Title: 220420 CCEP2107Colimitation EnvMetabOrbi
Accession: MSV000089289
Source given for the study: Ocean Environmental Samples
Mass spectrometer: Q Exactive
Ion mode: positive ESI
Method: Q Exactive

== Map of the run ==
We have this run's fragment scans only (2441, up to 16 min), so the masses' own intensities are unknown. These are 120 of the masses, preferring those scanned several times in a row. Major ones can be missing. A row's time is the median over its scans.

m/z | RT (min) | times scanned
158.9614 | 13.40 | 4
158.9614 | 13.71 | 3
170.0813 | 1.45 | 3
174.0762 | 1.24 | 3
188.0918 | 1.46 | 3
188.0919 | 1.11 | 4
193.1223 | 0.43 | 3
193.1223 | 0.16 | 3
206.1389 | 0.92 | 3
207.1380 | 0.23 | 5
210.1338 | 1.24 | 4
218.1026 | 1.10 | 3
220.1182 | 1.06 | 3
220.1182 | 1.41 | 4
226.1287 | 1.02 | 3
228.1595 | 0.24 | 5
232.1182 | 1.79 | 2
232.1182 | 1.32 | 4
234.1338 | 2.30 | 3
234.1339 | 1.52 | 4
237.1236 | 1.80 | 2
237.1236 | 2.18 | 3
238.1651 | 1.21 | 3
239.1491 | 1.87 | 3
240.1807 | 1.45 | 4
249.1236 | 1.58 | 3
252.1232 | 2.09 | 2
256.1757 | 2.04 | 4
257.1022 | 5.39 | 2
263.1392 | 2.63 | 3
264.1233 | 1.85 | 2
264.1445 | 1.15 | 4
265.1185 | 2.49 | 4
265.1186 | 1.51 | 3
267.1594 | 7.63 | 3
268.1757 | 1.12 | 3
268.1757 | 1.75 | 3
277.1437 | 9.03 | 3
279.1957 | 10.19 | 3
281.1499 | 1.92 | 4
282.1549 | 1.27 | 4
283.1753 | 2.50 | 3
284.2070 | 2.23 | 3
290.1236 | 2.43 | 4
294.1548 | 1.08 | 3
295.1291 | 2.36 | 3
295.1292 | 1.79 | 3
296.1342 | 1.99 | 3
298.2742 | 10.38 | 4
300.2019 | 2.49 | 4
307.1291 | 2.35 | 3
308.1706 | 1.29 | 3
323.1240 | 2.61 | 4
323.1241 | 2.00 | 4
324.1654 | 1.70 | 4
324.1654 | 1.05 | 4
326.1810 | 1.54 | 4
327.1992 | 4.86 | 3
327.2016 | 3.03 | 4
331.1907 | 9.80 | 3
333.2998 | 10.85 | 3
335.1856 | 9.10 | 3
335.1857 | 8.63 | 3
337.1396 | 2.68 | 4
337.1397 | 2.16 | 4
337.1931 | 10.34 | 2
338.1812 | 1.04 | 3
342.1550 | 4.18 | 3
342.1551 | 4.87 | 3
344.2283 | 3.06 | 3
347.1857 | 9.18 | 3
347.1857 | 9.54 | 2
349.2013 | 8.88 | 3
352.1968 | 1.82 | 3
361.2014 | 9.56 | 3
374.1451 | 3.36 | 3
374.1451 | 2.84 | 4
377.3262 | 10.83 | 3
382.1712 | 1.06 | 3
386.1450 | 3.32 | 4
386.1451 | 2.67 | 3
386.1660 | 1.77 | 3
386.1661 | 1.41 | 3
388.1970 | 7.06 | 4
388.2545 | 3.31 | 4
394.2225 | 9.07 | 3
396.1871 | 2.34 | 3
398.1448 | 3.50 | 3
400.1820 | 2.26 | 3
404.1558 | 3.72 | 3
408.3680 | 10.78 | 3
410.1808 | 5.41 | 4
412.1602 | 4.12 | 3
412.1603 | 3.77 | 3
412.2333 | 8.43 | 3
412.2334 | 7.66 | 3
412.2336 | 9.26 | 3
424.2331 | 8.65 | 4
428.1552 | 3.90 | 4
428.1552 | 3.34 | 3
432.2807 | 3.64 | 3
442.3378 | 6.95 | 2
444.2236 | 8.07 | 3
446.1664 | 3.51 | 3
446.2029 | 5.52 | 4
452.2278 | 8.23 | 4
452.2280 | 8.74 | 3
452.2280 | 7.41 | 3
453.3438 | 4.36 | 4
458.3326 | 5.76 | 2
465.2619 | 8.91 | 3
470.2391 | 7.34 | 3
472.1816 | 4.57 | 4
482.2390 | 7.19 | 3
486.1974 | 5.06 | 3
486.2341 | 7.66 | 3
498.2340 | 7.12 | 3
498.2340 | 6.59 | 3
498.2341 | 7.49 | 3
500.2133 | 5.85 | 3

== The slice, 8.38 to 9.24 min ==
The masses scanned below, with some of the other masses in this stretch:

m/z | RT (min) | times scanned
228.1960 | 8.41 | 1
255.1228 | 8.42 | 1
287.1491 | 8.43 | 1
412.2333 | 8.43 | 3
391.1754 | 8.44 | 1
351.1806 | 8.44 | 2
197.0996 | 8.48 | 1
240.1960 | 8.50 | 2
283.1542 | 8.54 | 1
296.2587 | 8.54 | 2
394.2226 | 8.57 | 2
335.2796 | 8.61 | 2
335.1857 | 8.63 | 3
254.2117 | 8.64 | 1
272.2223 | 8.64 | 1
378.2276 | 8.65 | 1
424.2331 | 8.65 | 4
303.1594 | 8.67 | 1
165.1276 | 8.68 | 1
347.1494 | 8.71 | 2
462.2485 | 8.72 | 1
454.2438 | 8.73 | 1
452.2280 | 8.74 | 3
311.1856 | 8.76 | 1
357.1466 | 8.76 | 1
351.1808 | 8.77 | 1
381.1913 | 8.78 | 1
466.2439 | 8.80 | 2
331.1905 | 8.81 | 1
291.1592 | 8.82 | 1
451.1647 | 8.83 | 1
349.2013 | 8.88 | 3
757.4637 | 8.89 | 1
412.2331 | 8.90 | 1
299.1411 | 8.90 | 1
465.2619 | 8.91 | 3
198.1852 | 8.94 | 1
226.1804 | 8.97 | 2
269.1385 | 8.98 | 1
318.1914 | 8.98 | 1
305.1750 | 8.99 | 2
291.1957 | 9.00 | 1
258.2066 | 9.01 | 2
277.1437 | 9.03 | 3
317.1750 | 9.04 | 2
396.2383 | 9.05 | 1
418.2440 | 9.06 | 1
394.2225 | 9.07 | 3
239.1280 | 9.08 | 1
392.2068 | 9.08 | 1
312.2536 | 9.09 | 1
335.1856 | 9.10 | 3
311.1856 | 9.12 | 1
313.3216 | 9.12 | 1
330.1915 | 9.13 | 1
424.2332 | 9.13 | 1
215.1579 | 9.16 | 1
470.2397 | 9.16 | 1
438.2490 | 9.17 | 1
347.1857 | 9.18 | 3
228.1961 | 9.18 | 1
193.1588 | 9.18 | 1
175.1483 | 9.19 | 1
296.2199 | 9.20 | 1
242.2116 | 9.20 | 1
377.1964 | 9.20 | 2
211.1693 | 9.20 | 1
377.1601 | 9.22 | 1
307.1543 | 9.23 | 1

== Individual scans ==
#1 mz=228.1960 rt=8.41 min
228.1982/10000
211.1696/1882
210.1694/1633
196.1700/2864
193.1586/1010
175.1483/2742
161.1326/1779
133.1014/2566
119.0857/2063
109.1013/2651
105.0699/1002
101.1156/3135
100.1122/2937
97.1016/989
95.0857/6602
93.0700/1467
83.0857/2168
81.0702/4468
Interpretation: Neutral losses: NH3 to 211.1696, CH4O to 196.1700, H2O + NH3 to 193.1586. Fragments with one fitting formula: 109.1013 C8H13+, 100.1122 C6H14N+, 97.1016 C7H13+, 95.0857 C7H11+, 83.0857 C6H11+, 81.0702 C6H9+. Formula: undetermined. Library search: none.

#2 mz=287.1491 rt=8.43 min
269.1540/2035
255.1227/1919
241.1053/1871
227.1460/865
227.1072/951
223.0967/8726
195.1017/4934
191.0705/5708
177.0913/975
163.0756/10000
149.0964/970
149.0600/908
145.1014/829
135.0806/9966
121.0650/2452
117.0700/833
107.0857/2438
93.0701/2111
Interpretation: Likely formula C14H22O6 ([M+H]+, ion C14H23O6+). Estimated probability 0.97.
Annotated peaks:
  m/z 93.0701 C7H9+
  m/z 107.0857 C8H11+
  m/z 117.0700 C9H9+
  m/z 121.0650 C8H9O+
  m/z 135.0806 C9H11O+
  m/z 145.1014 C11H13+
  m/z 149.0600 C9H9O2+
  m/z 149.0964 C10H13O+
  m/z 177.0913 C11H13O2+
  m/z 191.0705 C11H11O3+
  m/z 195.1017 C11H15O3+ (C3H8O3 lost)
  m/z 223.0967 C12H15O4+
  m/z 255.1227 C13H19O5+ (CH4O lost)

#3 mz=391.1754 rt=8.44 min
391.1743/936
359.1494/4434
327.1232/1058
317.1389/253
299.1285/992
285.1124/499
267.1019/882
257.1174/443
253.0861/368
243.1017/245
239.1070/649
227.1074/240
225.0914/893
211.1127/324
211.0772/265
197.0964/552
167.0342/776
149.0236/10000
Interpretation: Likely formula C21H26O7 ([M+H]+, ion C21H27O7+). Estimated probability 0.84.
Annotated peaks:
  m/z 149.0236 C8H5O3+
  m/z 167.0342 C8H7O4+
  m/z 197.0964 C14H13O+
  m/z 225.0914 C15H13O2+
  m/z 239.1070 C16H15O2+
  m/z 257.1174 C16H17O3+
  m/z 285.1124 C17H17O4+
  m/z 299.1285 C18H19O4+ (C3H8O3 lost)
  m/z 327.1232 C19H19O5+
  m/z 359.1494 C20H23O6+ (CH4O lost)
  m/z 391.1743 C21H27O7+ precursor

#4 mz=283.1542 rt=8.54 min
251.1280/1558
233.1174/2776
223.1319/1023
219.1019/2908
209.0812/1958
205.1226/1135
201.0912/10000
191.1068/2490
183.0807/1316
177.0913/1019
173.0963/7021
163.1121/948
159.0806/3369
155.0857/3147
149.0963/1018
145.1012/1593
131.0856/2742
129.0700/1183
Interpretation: Likely formula C15H22O5 ([M+H]+, ion C15H23O5+). Estimated probability 0.89.
Annotated peaks:
  m/z 129.0700 C10H9+
  m/z 131.0856 C10H11+
  m/z 145.1012 C11H13+
  m/z 149.0963 C10H13O+
  m/z 155.0857 C12H11+
  m/z 163.1121 C11H15O+
  m/z 173.0963 C12H13O+
  m/z 177.0913 C11H13O2+
  m/z 183.0807 C13H11O+
  m/z 191.1068 C12H15O2+ (C3H8O3 lost)
  m/z 201.0912 C13H13O2+
  m/z 205.1226 C13H17O2+ (C2H6O3 lost)
  m/z 209.0812 C11H13O4+ (C4H10O lost)
  m/z 219.1019 C13H15O3+
  m/z 233.1174 C14H17O3+
  m/z 251.1280 C14H19O4+ (CH4O lost)

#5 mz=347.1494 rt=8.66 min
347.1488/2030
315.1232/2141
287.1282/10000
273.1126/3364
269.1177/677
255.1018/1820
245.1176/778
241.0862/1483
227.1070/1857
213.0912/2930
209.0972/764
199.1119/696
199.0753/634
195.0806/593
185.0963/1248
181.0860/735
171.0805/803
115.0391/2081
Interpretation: Ion formula probably C19H23O6+. Estimated probability 0.75.
Annotated peaks:
  m/z 115.0391 C5H7O3+
  m/z 171.0805 C12H11O+
  m/z 181.0860 C10H13O3+
  m/z 185.0963 C13H13O+
  m/z 195.0806 C14H11O+
  m/z 199.0753 C13H11O2+
  m/z 199.1119 C14H15O+
  m/z 209.0972 C15H13O+
  m/z 213.0912 C14H13O2+
  m/z 227.1070 C15H15O2+
  m/z 241.0862 C15H13O3+
  m/z 245.1176 C15H17O3+
  m/z 255.1018 C16H15O3+ (C3H8O3 lost)
  m/z 269.1177 C17H17O3+ (C2H6O3 lost)
  m/z 273.1126 C16H17O4+ (C3H6O2 lost)
  m/z 287.1282 C17H19O4+ (C2H4O2 lost)
  m/z 315.1232 C18H19O5+ (CH4O lost)
  m/z 347.1488 C19H23O6+ precursor

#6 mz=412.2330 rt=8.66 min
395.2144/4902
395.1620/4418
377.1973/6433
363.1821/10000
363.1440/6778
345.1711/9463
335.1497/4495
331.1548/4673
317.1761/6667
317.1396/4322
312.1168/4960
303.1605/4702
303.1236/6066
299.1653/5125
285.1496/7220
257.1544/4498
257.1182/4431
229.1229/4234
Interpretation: Likely formula C21H30O7 ([M+NH4]+, ion C21H34NO7+). Estimated probability 0.98.
Annotated peaks:
  m/z 285.1496 C18H21O3+
  m/z 299.1653 C19H23O3+
  m/z 317.1396 C18H21O5+
  m/z 317.1761 C19H25O4+
  m/z 331.1548 C19H23O5+
  m/z 335.1497 C18H23O6+
  m/z 345.1711 C20H25O5+
  m/z 377.1973 C21H29O6+ (H2O + NH3 lost)

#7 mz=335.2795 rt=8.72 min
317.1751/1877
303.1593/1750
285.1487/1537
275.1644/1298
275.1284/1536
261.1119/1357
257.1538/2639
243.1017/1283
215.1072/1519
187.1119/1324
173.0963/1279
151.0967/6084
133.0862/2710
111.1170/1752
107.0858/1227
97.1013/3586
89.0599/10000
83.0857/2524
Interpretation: Likely formula C18H38O5 ([M+H]+, ion C18H39O5+). Estimated probability 0.97.
Annotated peaks:
  m/z 83.0857 C6H11+
  m/z 97.1013 C7H13+
  m/z 107.0858 C8H11+
  m/z 111.1170 C8H15+
  m/z 151.0967 C6H15O4+
Ranked candidates for C18H38O5 [M+H]+:
  12-[2-[2-(2-hydroxyethoxy)ethoxy]ethoxy]dodecan-1-ol, OCCCCCCCCCCCCOCCOCCOCCO, p=10%
  1-[2-[2-(2-hydroxyethoxy)ethoxy]ethoxy]dodecan-2-ol, CCCCCCCCCCC(O)COCCOCCOCCO, p=8%
  not listed, p=82%

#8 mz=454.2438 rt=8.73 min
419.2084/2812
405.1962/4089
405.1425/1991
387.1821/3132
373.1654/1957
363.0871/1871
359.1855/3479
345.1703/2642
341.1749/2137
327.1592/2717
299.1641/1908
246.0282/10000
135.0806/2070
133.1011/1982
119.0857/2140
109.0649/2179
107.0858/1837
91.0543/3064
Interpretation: Likely formula C23H32O8 ([M+NH4]+, ion C23H36NO8+). Estimated probability 0.96.
Annotated peaks:
  m/z 91.0543 C7H7+
  m/z 107.0858 C8H11+
  m/z 109.0649 C7H9O+
  m/z 119.0857 C9H11+
  m/z 133.1011 C10H13+
  m/z 135.0806 C9H11O+
  m/z 327.1592 C20H23O4+
  m/z 341.1749 C21H25O4+
  m/z 345.1703 C20H25O5+
  m/z 359.1855 C21H27O5+
  m/z 373.1654 C21H25O6+

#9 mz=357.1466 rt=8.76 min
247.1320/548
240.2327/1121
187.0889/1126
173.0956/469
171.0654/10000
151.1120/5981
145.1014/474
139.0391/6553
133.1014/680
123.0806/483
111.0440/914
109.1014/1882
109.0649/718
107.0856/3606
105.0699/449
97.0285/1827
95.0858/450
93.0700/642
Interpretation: Fragments with one fitting formula: 171.0654 C8H11O4+, 151.1120 C10H15O+, 139.0391 C7H7O3+, 133.1014 C10H13+, 111.0440 C6H7O2+, 109.1014 C8H13+, 109.0649 C7H9O+, 107.0856 C8H11+, 97.0285 C5H5O2+, 93.0700 C7H9+. Tentative formulas, best first: C17H26O6P+, score 0.19. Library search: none.

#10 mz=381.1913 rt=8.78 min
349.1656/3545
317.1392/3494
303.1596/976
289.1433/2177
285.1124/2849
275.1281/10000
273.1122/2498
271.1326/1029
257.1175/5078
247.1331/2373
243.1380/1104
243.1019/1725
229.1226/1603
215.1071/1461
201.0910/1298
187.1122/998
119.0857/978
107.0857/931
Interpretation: Likely formula C20H28O7 ([M+H]+, ion C20H29O7+). Estimated probability 0.86.
Annotated peaks:
  m/z 107.0857 C8H11+
  m/z 119.0857 C9H11+
  m/z 187.1122 C13H15O+
  m/z 201.0910 C13H13O2+
  m/z 215.1071 C14H15O2+
  m/z 229.1226 C15H17O2+
  m/z 243.1380 C16H19O2+
  m/z 247.1331 C15H19O3+
  m/z 271.1326 C17H19O3+
  m/z 275.1281 C16H19O4+
  m/z 285.1124 C17H17O4+
  m/z 289.1433 C17H21O4+ (C3H8O3 lost)
  m/z 303.1596 C18H23O4+ (C2H6O3 lost)
  m/z 317.1392 C18H21O5+
  m/z 349.1656 C19H25O6+ (CH4O lost)

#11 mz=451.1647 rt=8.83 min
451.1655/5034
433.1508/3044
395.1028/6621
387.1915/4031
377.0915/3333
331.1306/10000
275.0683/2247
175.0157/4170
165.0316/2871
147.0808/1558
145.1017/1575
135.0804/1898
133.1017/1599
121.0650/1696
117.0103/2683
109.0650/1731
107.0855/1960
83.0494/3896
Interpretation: Neutral losses: C4H8 to 395.1028. Tentative formulas, best first: C19H33O8P2+, score 0.78; C24H29NaO5P+, score 0.15. If right, neutral C19H32O8P2, [M+H]+. If C19H33O8P2+: peaks explained: 395.1028 C15H25O8P2+, 377.0915 C15H23O7P2+, 175.0157 C6H8O4P+, 165.0316 C5H10O4P+, 147.0808 C10H11O+, 145.1017 C11H13+, 135.0804 C9H11O+, 133.1017 C10H13+, 121.0650 C8H9O+, 109.0650 C7H9O+, 107.0855 C8H11+, 83.0494 C5H7O+. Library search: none.

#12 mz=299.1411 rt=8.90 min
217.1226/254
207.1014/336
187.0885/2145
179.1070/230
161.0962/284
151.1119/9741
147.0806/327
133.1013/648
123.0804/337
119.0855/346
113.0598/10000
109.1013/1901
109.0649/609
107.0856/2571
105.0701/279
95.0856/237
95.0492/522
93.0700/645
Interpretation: Fragments with one fitting formula: 151.1119 C10H15O+, 133.1013 C10H13+, 113.0598 C6H9O2+, 109.1013 C8H13+, 109.0649 C7H9O+, 107.0856 C8H11+, 95.0492 C6H7O+, 93.0700 C7H9+. Tentative formulas, best first: C15H24O4P+, score 0.42; C16H24ClO3+, score 0.11. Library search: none.

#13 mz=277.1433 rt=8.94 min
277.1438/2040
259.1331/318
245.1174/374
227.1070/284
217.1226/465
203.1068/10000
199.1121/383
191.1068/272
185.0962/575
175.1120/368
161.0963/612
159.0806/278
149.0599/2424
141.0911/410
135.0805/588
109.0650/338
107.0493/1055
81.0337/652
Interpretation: The ion is C16H21O4+. Estimated probability 1.00.
Annotated peaks:
  m/z 81.0337 C5H5O+
  m/z 107.0493 C7H7O+
  m/z 135.0805 C9H11O+
  m/z 141.0911 C8H13O2+
  m/z 149.0599 C9H9O2+
  m/z 161.0963 C11H13O+
  m/z 185.0962 C13H13O+ (C3H8O3 lost)
  m/z 203.1068 C13H15O2+ (C3H6O2 lost)
  m/z 217.1226 C14H17O2+ (C2H4O2 lost)
  m/z 277.1438 C16H21O4+ precursor

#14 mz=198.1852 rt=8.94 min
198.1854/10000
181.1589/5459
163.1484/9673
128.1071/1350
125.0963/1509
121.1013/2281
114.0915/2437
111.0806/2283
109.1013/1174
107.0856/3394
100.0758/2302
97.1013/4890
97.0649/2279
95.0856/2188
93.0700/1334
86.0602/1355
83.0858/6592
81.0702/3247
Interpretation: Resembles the [M+H-H2O]+ spectrum of 3-hydroxylauric acid (CCCCCCCCCC(O)CC(=O)O, m/z 199.1693); the precursor differs by +HN -O. That gives C12H24NO+. Most simply O replaced by NH (such as acid to amide), position undetermined.
Annotated peaks:
  m/z 81.0702 C6H9+
  m/z 83.0858 C6H11+
  m/z 86.0602 C4H8NO+
  m/z 93.0700 C7H9+
  m/z 95.0856 C7H11+
  m/z 97.0649 C6H9O+
  m/z 97.1013 C7H13+
  m/z 100.0758 C5H10NO+ (C7H14 lost)
  m/z 107.0856 C8H11+
  m/z 109.1013 C8H13+ (C4H11NO lost)
  m/z 111.0806 C7H11O+ (C5H13N lost)
  m/z 114.0915 C6H12NO+ (C6H12 lost)
  m/z 121.1013 C9H13+
  m/z 125.0963 C8H13O+ (C4H11N lost)
  m/z 128.1071 C7H14NO+ (C5H10 lost)
  m/z 163.1484 C12H19+ (H2O + NH3 lost)
  m/z 181.1589 C12H21O+ (NH3 lost)
  m/z 198.1854 C12H24NO+ precursor

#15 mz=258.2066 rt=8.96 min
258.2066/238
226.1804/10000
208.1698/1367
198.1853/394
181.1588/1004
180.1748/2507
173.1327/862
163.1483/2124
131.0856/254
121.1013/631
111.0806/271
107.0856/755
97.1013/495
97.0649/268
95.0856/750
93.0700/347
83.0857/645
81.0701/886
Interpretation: The ion is C14H28NO3+. Estimated probability 1.00.
Annotated peaks:
  m/z 81.0701 C6H9+
  m/z 83.0857 C6H11+
  m/z 95.0856 C7H11+
  m/z 97.1013 C7H13+
  m/z 107.0856 C8H11+
  m/z 121.1013 C9H13+
  m/z 163.1483 C12H19+
  m/z 173.1327 C13H17+
  m/z 180.1748 C12H22N+ (C2H6O3 lost)
  m/z 181.1588 C12H21O+ (C2H7NO2 lost)
  m/z 208.1698 C13H22NO+
  m/z 226.1804 C13H24NO2+ (CH4O lost)
  m/z 258.2066 C14H28NO3+ precursor

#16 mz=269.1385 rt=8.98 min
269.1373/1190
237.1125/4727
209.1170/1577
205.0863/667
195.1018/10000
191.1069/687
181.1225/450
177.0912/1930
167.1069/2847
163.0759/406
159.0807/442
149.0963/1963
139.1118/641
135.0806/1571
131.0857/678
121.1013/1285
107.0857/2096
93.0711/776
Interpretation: The ion is C14H21O5+. Estimated probability 1.00.
Annotated peaks:
  m/z 107.0857 C8H11+
  m/z 121.1013 C9H13+
  m/z 131.0857 C10H11+
  m/z 135.0806 C9H11O+
  m/z 139.1118 C9H15O+
  m/z 149.0963 C10H13O+
  m/z 159.0807 C11H11O+
  m/z 163.0759 C10H11O2+
  m/z 167.1069 C10H15O2+
  m/z 177.0912 C11H13O2+ (C3H8O3 lost)
  m/z 181.1225 C11H17O2+ (C3H4O3 lost)
  m/z 191.1069 C12H15O2+ (C2H6O3 lost)
  m/z 195.1018 C11H15O3+ (C3H6O2 lost)
  m/z 205.0863 C12H13O3+
  m/z 209.1170 C12H17O3+ (C2H4O2 lost)
  m/z 237.1125 C13H17O4+ (CH4O lost)
  m/z 269.1373 C14H21O5+ precursor

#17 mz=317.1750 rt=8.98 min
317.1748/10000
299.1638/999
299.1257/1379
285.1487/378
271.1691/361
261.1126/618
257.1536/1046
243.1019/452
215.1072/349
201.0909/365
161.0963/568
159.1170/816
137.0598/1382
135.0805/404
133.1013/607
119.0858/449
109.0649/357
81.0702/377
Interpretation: The ion is C19H25O4+. Estimated probability 1.00.
Annotated peaks:
  m/z 81.0702 C6H9+
  m/z 109.0649 C7H9O+
  m/z 119.0858 C9H11+
  m/z 133.1013 C10H13+
  m/z 135.0805 C9H11O+
  m/z 137.0598 C8H9O2+
  m/z 159.1170 C12H15+
  m/z 161.0963 C11H13O+
  m/z 201.0909 C13H13O2+
  m/z 215.1072 C14H15O2+
  m/z 243.1019 C15H15O3+ (C4H10O lost)
  m/z 257.1536 C17H21O2+ (C2H4O2 lost)
  m/z 261.1126 C15H17O4+ (C4H8 lost)
  m/z 271.1691 C18H23O2+ (CH2O2 lost)
  m/z 285.1487 C18H21O3+ (CH4O lost)
  m/z 299.1638 C19H23O3+ (H2O lost)
  m/z 317.1748 C19H25O4+ precursor

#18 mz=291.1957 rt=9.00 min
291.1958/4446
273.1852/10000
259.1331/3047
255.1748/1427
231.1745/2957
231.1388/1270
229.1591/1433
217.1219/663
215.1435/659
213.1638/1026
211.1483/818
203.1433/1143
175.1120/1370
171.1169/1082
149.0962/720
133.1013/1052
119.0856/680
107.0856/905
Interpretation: Likely formula C18H26O3 ([M+H]+, ion C18H27O3+). Estimated probability 0.96.
Annotated peaks:
  m/z 107.0856 C8H11+
  m/z 119.0856 C9H11+
  m/z 133.1013 C10H13+
  m/z 149.0962 C10H13O+
  m/z 171.1169 C13H15+
  m/z 175.1120 C12H15O+
  m/z 203.1433 C14H19O+ (C4H8O2 lost)
  m/z 211.1483 C16H19+
  m/z 213.1638 C16H21+ (C2H6O3 lost)
  m/z 215.1435 C15H19O+ (C3H8O2 lost)
  m/z 217.1219 C14H17O2+ (C4H10O lost)
  m/z 229.1591 C16H21O+ (C2H6O2 lost)
  m/z 231.1388 C15H19O2+ (C3H8O lost)
  m/z 231.1745 C16H23O+ (C2H4O2 lost)
  m/z 255.1748 C18H23O+ (2 H2O lost)
  m/z 273.1852 C18H25O2+ (H2O lost)
  m/z 291.1958 C18H27O3+ precursor

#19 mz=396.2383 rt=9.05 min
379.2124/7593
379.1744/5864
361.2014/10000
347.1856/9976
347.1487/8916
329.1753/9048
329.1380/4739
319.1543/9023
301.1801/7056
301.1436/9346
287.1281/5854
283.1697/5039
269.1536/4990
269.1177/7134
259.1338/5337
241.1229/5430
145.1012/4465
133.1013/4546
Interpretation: Likely formula C21H30O6 ([M+NH4]+, ion C21H34NO6+). Estimated probability 0.95.
Annotated peaks:
  m/z 133.1013 C10H13+
  m/z 145.1012 C11H13+
  m/z 269.1536 C18H21O2+
  m/z 283.1697 C19H23O2+
  m/z 301.1436 C18H21O4+
  m/z 301.1801 C19H25O3+
  m/z 319.1543 C18H23O5+
  m/z 329.1753 C20H25O4+
  m/z 347.1856 C20H27O5+
  m/z 361.2014 C21H29O5+ (H2O + NH3 lost)
  m/z 379.2124 C21H31O6+ (NH3 lost)

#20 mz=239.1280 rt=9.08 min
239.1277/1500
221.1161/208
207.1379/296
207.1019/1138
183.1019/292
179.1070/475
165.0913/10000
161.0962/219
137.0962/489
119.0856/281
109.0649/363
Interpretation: The ion is C13H19O4+. Estimated probability 1.00.
Annotated peaks:
  m/z 137.0962 C9H13O+
  m/z 165.0913 C10H13O2+ (C3H6O2 lost)
  m/z 179.1070 C11H15O2+ (C2H4O2 lost)
  m/z 207.1019 C12H15O3+ (CH4O lost)
  m/z 239.1277 C13H19O4+ precursor

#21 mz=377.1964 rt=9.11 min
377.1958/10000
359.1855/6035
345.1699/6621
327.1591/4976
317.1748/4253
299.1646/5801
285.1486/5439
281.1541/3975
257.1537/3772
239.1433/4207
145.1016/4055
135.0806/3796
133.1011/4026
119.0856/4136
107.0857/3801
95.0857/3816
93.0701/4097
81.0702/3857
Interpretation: The ion is C21H29O6+. Estimated probability 1.00.
Annotated peaks:
  m/z 81.0702 C6H9+
  m/z 93.0701 C7H9+
  m/z 95.0857 C7H11+
  m/z 107.0857 C8H11+
  m/z 119.0856 C9H11+
  m/z 133.1011 C10H13+
  m/z 135.0806 C9H11O+
  m/z 145.1016 C11H13+
  m/z 239.1433 C17H19O+
  m/z 257.1537 C17H21O2+
  m/z 281.1541 C19H21O2+
  m/z 285.1486 C18H21O3+ (C3H8O3 lost)
  m/z 299.1646 C19H23O3+ (C2H6O3 lost)
  m/z 317.1748 C19H25O4+ (C2H4O2 lost)
  m/z 327.1591 C20H23O4+
  m/z 345.1699 C20H25O5+ (CH4O lost)
  m/z 359.1855 C21H27O5+ (H2O lost)
  m/z 377.1958 C21H29O6+ precursor

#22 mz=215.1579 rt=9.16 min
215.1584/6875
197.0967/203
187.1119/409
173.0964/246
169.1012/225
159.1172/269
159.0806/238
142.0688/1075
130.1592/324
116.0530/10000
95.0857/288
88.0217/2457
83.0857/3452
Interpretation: Likely formula C11H22N2S ([M+H]+, ion C11H23N2S+). Estimated probability 0.94.
Annotated peaks:
  m/z 83.0857 C6H11+
  m/z 88.0217 C3H6NS+
  m/z 116.0530 C5H10NS+ (C6H13N lost)
  m/z 142.0688 C7H12NS+ (C4H11N lost)
  m/z 215.1584 C11H23N2S+ precursor

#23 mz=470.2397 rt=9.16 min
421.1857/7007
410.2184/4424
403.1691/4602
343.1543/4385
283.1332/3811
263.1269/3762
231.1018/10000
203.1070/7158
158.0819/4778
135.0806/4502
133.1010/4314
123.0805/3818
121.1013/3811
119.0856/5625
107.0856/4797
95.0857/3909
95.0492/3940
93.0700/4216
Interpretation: The ion is C23H36NO9+. Estimated probability 0.99.
Annotated peaks:
  m/z 93.0700 C7H9+
  m/z 95.0492 C6H7O+
  m/z 95.0857 C7H11+
  m/z 107.0856 C8H11+
  m/z 119.0856 C9H11+
  m/z 121.1013 C9H13+
  m/z 123.0805 C8H11O+
  m/z 133.1010 C10H13+
  m/z 135.0806 C9H11O+
  m/z 158.0819 C7H12NO3+
  m/z 203.1070 C13H15O2+
  m/z 231.1018 C14H15O3+
  m/z 343.1543 C20H23O5+
  m/z 410.2184 C21H32NO7+ (C2H4O2 lost)
  m/z 421.1857 C22H29O8+

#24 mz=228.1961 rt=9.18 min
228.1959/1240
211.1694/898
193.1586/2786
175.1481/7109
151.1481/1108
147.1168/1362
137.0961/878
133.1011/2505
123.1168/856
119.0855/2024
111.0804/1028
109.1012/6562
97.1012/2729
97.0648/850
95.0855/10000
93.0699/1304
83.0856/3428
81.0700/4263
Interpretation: The ion is C13H26NO2+. Estimated probability 1.00. Likely class: Fatty Acyls.
Annotated peaks:
  m/z 81.0700 C6H9+
  m/z 83.0856 C6H11+
  m/z 93.0699 C7H9+
  m/z 95.0855 C7H11+
  m/z 97.0648 C6H9O+
  m/z 97.1012 C7H13+
  m/z 109.1012 C8H13+
  m/z 111.0804 C7H11O+
  m/z 119.0855 C9H11+
  m/z 123.1168 C9H15+
  m/z 133.1011 C10H13+
  m/z 147.1168 C11H15+
  m/z 151.1481 C11H19+ (C2H7NO2 lost)
  m/z 175.1481 C13H19+ (2 H2O + NH3 lost)
  m/z 193.1586 C13H21O+ (H2O + NH3 lost)
  m/z 211.1694 C13H23O2+ (NH3 lost)
  m/z 228.1959 C13H26NO2+ precursor

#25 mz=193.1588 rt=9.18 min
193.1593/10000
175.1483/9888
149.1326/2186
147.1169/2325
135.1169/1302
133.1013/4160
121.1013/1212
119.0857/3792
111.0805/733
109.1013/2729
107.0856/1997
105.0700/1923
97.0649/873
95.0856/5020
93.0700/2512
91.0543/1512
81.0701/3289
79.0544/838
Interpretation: Level 3: related to the [M+H-2H2O]+ ion of 12-Hydroxy lauric acid, O=C(O)CCCCCCCCCCCO, with +C (+12.0000 Da). Ion formula C13H21O+. The formula is firmer than the structure.
Annotated peaks:
  m/z 79.0544 C6H7+
  m/z 81.0701 C6H9+
  m/z 91.0543 C7H7+
  m/z 93.0700 C7H9+
  m/z 95.0856 C7H11+ (C6H10O lost)
  m/z 97.0649 C6H9O+ (C7H12 lost)
  m/z 105.0700 C8H9+ (C5H12O lost)
  m/z 107.0856 C8H11+ (C5H10O lost)
  m/z 109.1013 C8H13+ (C5H8O lost)
  m/z 111.0805 C7H11O+ (C6H10 lost)
  m/z 119.0857 C9H11+ (C4H10O lost)
  m/z 121.1013 C9H13+ (C4H8O lost)
  m/z 133.1013 C10H13+ (C3H8O lost)
  m/z 135.1169 C10H15+ (C3H6O lost)
  m/z 147.1169 C11H15+ (C2H6O lost)
  m/z 149.1326 C11H17+ (C2H4O lost)
  m/z 175.1483 C13H19+ (H2O lost)
  m/z 193.1593 C13H21O+ precursor

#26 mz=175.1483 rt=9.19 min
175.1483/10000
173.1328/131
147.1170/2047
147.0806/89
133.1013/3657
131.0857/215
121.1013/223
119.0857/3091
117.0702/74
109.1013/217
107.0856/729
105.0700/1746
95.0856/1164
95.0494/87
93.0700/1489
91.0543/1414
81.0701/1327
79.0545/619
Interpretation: The ion is C13H19+. Estimated probability 1.00.
Annotated peaks:
  m/z 79.0545 C6H7+ (C7H12 lost)
  m/z 81.0701 C6H9+ (C7H10 lost)
  m/z 91.0543 C7H7+ (C6H12 lost)
  m/z 93.0700 C7H9+ (C6H10 lost)
  m/z 95.0856 C7H11+ (C6H8 lost)
  m/z 105.0700 C8H9+ (C5H10 lost)
  m/z 107.0856 C8H11+ (C5H8 lost)
  m/z 109.1013 C8H13+ (C5H6 lost)
  m/z 119.0857 C9H11+ (C4H8 lost)
  m/z 121.1013 C9H13+ (C4H6 lost)
  m/z 131.0857 C10H11+ (C3H8 lost)
  m/z 133.1013 C10H13+ (C3H6 lost)
  m/z 147.1170 C11H15+ (C2H4 lost)
  m/z 175.1483 C13H19+ precursor
Ranked candidates for C13H20O [M+H-H2O]+:
  2,5,5-trimethyl-1,3,6,7-tetrahydronaphthalen-2-ol, CC1(O)CC=C2C(=CCCC2(C)C)C1, p=12%
  CC1=CC2=CC(O)CC(C)(C)C2CC1 (in silico), p=3%
  not listed, p=85%

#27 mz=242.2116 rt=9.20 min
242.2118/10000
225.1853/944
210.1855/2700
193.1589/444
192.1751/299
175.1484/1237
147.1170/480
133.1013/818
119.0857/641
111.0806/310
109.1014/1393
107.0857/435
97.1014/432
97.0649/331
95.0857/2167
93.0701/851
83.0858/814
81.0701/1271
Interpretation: The ion is C14H28NO2+. Estimated probability 1.00.
Annotated peaks:
  m/z 81.0701 C6H9+
  m/z 83.0858 C6H11+
  m/z 93.0701 C7H9+
  m/z 95.0857 C7H11+
  m/z 97.0649 C6H9O+
  m/z 97.1014 C7H13+
  m/z 107.0857 C8H11+
  m/z 109.1014 C8H13+
  m/z 111.0806 C7H11O+
  m/z 119.0857 C9H11+
  m/z 133.1013 C10H13+
  m/z 147.1170 C11H15+
  m/z 175.1484 C13H19+
  m/z 192.1751 C13H22N+
  m/z 193.1589 C13H21O+
  m/z 210.1855 C13H24NO+ (CH4O lost)
  m/z 225.1853 C14H25O2+ (NH3 lost)
  m/z 242.2118 C14H28NO2+ precursor

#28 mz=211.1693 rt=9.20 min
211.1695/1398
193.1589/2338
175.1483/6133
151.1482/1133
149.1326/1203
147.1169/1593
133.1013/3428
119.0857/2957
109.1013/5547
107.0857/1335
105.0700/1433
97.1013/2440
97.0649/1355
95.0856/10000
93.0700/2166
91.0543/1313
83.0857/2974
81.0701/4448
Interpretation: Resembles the [M+H-H2O]+ spectrum of 3-hydroxylauric acid (CCCCCCCCCC(O)CC(=O)O, m/z 199.1693); the precursor differs by +C. That gives C13H23O2+. The formula is firmer than the structure.
Annotated peaks:
  m/z 81.0701 C6H9+
  m/z 83.0857 C6H11+
  m/z 91.0543 C7H7+
  m/z 93.0700 C7H9+
  m/z 95.0856 C7H11+
  m/z 97.0649 C6H9O+
  m/z 97.1013 C7H13+
  m/z 105.0700 C8H9+
  m/z 107.0857 C8H11+
  m/z 109.1013 C8H13+
  m/z 133.1013 C10H13+
  m/z 147.1169 C11H15+
  m/z 149.1326 C11H17+ (C2H6O2 lost)
  m/z 151.1482 C11H19+ (C2H4O2 lost)
  m/z 175.1483 C13H19+ (2 H2O lost)
  m/z 193.1589 C13H21O+ (H2O lost)
  m/z 211.1695 C13H23O2+ precursor

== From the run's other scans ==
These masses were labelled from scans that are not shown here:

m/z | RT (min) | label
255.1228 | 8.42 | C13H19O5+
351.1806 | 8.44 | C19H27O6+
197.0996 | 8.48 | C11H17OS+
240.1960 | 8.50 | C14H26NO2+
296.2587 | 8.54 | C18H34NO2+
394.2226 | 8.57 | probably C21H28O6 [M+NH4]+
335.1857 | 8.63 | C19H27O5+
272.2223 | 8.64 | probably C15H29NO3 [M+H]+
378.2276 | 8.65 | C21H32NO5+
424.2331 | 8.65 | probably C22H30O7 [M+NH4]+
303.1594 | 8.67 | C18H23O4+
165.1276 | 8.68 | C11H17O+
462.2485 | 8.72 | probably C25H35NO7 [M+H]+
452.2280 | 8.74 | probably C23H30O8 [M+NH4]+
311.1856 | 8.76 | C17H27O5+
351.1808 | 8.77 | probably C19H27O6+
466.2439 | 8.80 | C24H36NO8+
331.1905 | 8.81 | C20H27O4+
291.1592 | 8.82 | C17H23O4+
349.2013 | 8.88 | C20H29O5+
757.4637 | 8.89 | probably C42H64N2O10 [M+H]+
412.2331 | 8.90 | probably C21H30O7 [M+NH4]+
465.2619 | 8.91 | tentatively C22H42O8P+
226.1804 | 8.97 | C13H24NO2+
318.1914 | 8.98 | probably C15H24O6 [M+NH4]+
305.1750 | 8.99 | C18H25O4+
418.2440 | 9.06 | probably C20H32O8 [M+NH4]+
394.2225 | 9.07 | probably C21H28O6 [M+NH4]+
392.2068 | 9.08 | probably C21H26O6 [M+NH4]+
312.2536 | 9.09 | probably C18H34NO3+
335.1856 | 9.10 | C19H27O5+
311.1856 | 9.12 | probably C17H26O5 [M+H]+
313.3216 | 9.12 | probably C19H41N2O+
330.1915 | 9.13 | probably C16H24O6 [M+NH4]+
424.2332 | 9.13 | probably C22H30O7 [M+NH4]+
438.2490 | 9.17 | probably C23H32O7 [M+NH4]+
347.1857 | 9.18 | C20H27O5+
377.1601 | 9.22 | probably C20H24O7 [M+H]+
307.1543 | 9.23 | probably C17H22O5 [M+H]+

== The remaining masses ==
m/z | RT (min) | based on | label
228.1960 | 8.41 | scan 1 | unlabelled
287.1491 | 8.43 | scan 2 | probably C14H22O6 [M+H]+
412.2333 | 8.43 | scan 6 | probably C21H30O7 [M+NH4]+
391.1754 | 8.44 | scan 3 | probably C21H26O7 [M+H]+
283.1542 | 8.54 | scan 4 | probably C15H22O5 [M+H]+
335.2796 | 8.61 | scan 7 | probably C18H38O5 [M+H]+
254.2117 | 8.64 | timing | probably [M+H-H2O]+ of the molecule that gives 272.2223 (C15H29NO3)
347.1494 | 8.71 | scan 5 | tentatively C19H23O6+
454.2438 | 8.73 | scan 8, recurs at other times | probably C23H32O8 [M+NH4]+ (perhaps background, or a peak's tail)
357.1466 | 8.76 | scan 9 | unlabelled
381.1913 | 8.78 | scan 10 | probably C20H28O7 [M+H]+
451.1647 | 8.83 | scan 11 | unlabelled
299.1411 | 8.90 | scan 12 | unlabelled
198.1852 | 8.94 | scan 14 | C12H24NO+
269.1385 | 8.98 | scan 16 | C14H21O5+
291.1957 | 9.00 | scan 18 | probably C18H26O3 [M+H]+
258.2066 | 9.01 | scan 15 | C14H28NO3+
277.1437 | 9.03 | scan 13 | C16H21O4+
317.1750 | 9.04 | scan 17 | C19H25O4+
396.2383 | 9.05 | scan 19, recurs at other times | probably C21H30O6 [M+NH4]+ (perhaps background, or a peak's tail)
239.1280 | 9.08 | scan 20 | C13H19O4+
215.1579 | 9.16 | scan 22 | probably C11H22N2S [M+H]+
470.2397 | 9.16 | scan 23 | C23H36NO9+
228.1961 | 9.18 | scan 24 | C13H26NO2+
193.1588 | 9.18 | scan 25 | C13H21O+
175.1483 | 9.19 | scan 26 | C13H19+
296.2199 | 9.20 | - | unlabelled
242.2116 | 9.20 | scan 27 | C14H28NO2+
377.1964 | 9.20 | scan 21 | C21H29O6+
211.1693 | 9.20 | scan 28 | C13H23O2+

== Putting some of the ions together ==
- At 8.64 min, 2 masses probably come from one molecule, C15H29NO3: 272.2223 [M+H]+ and 254.2117 [M+H-H2O]+.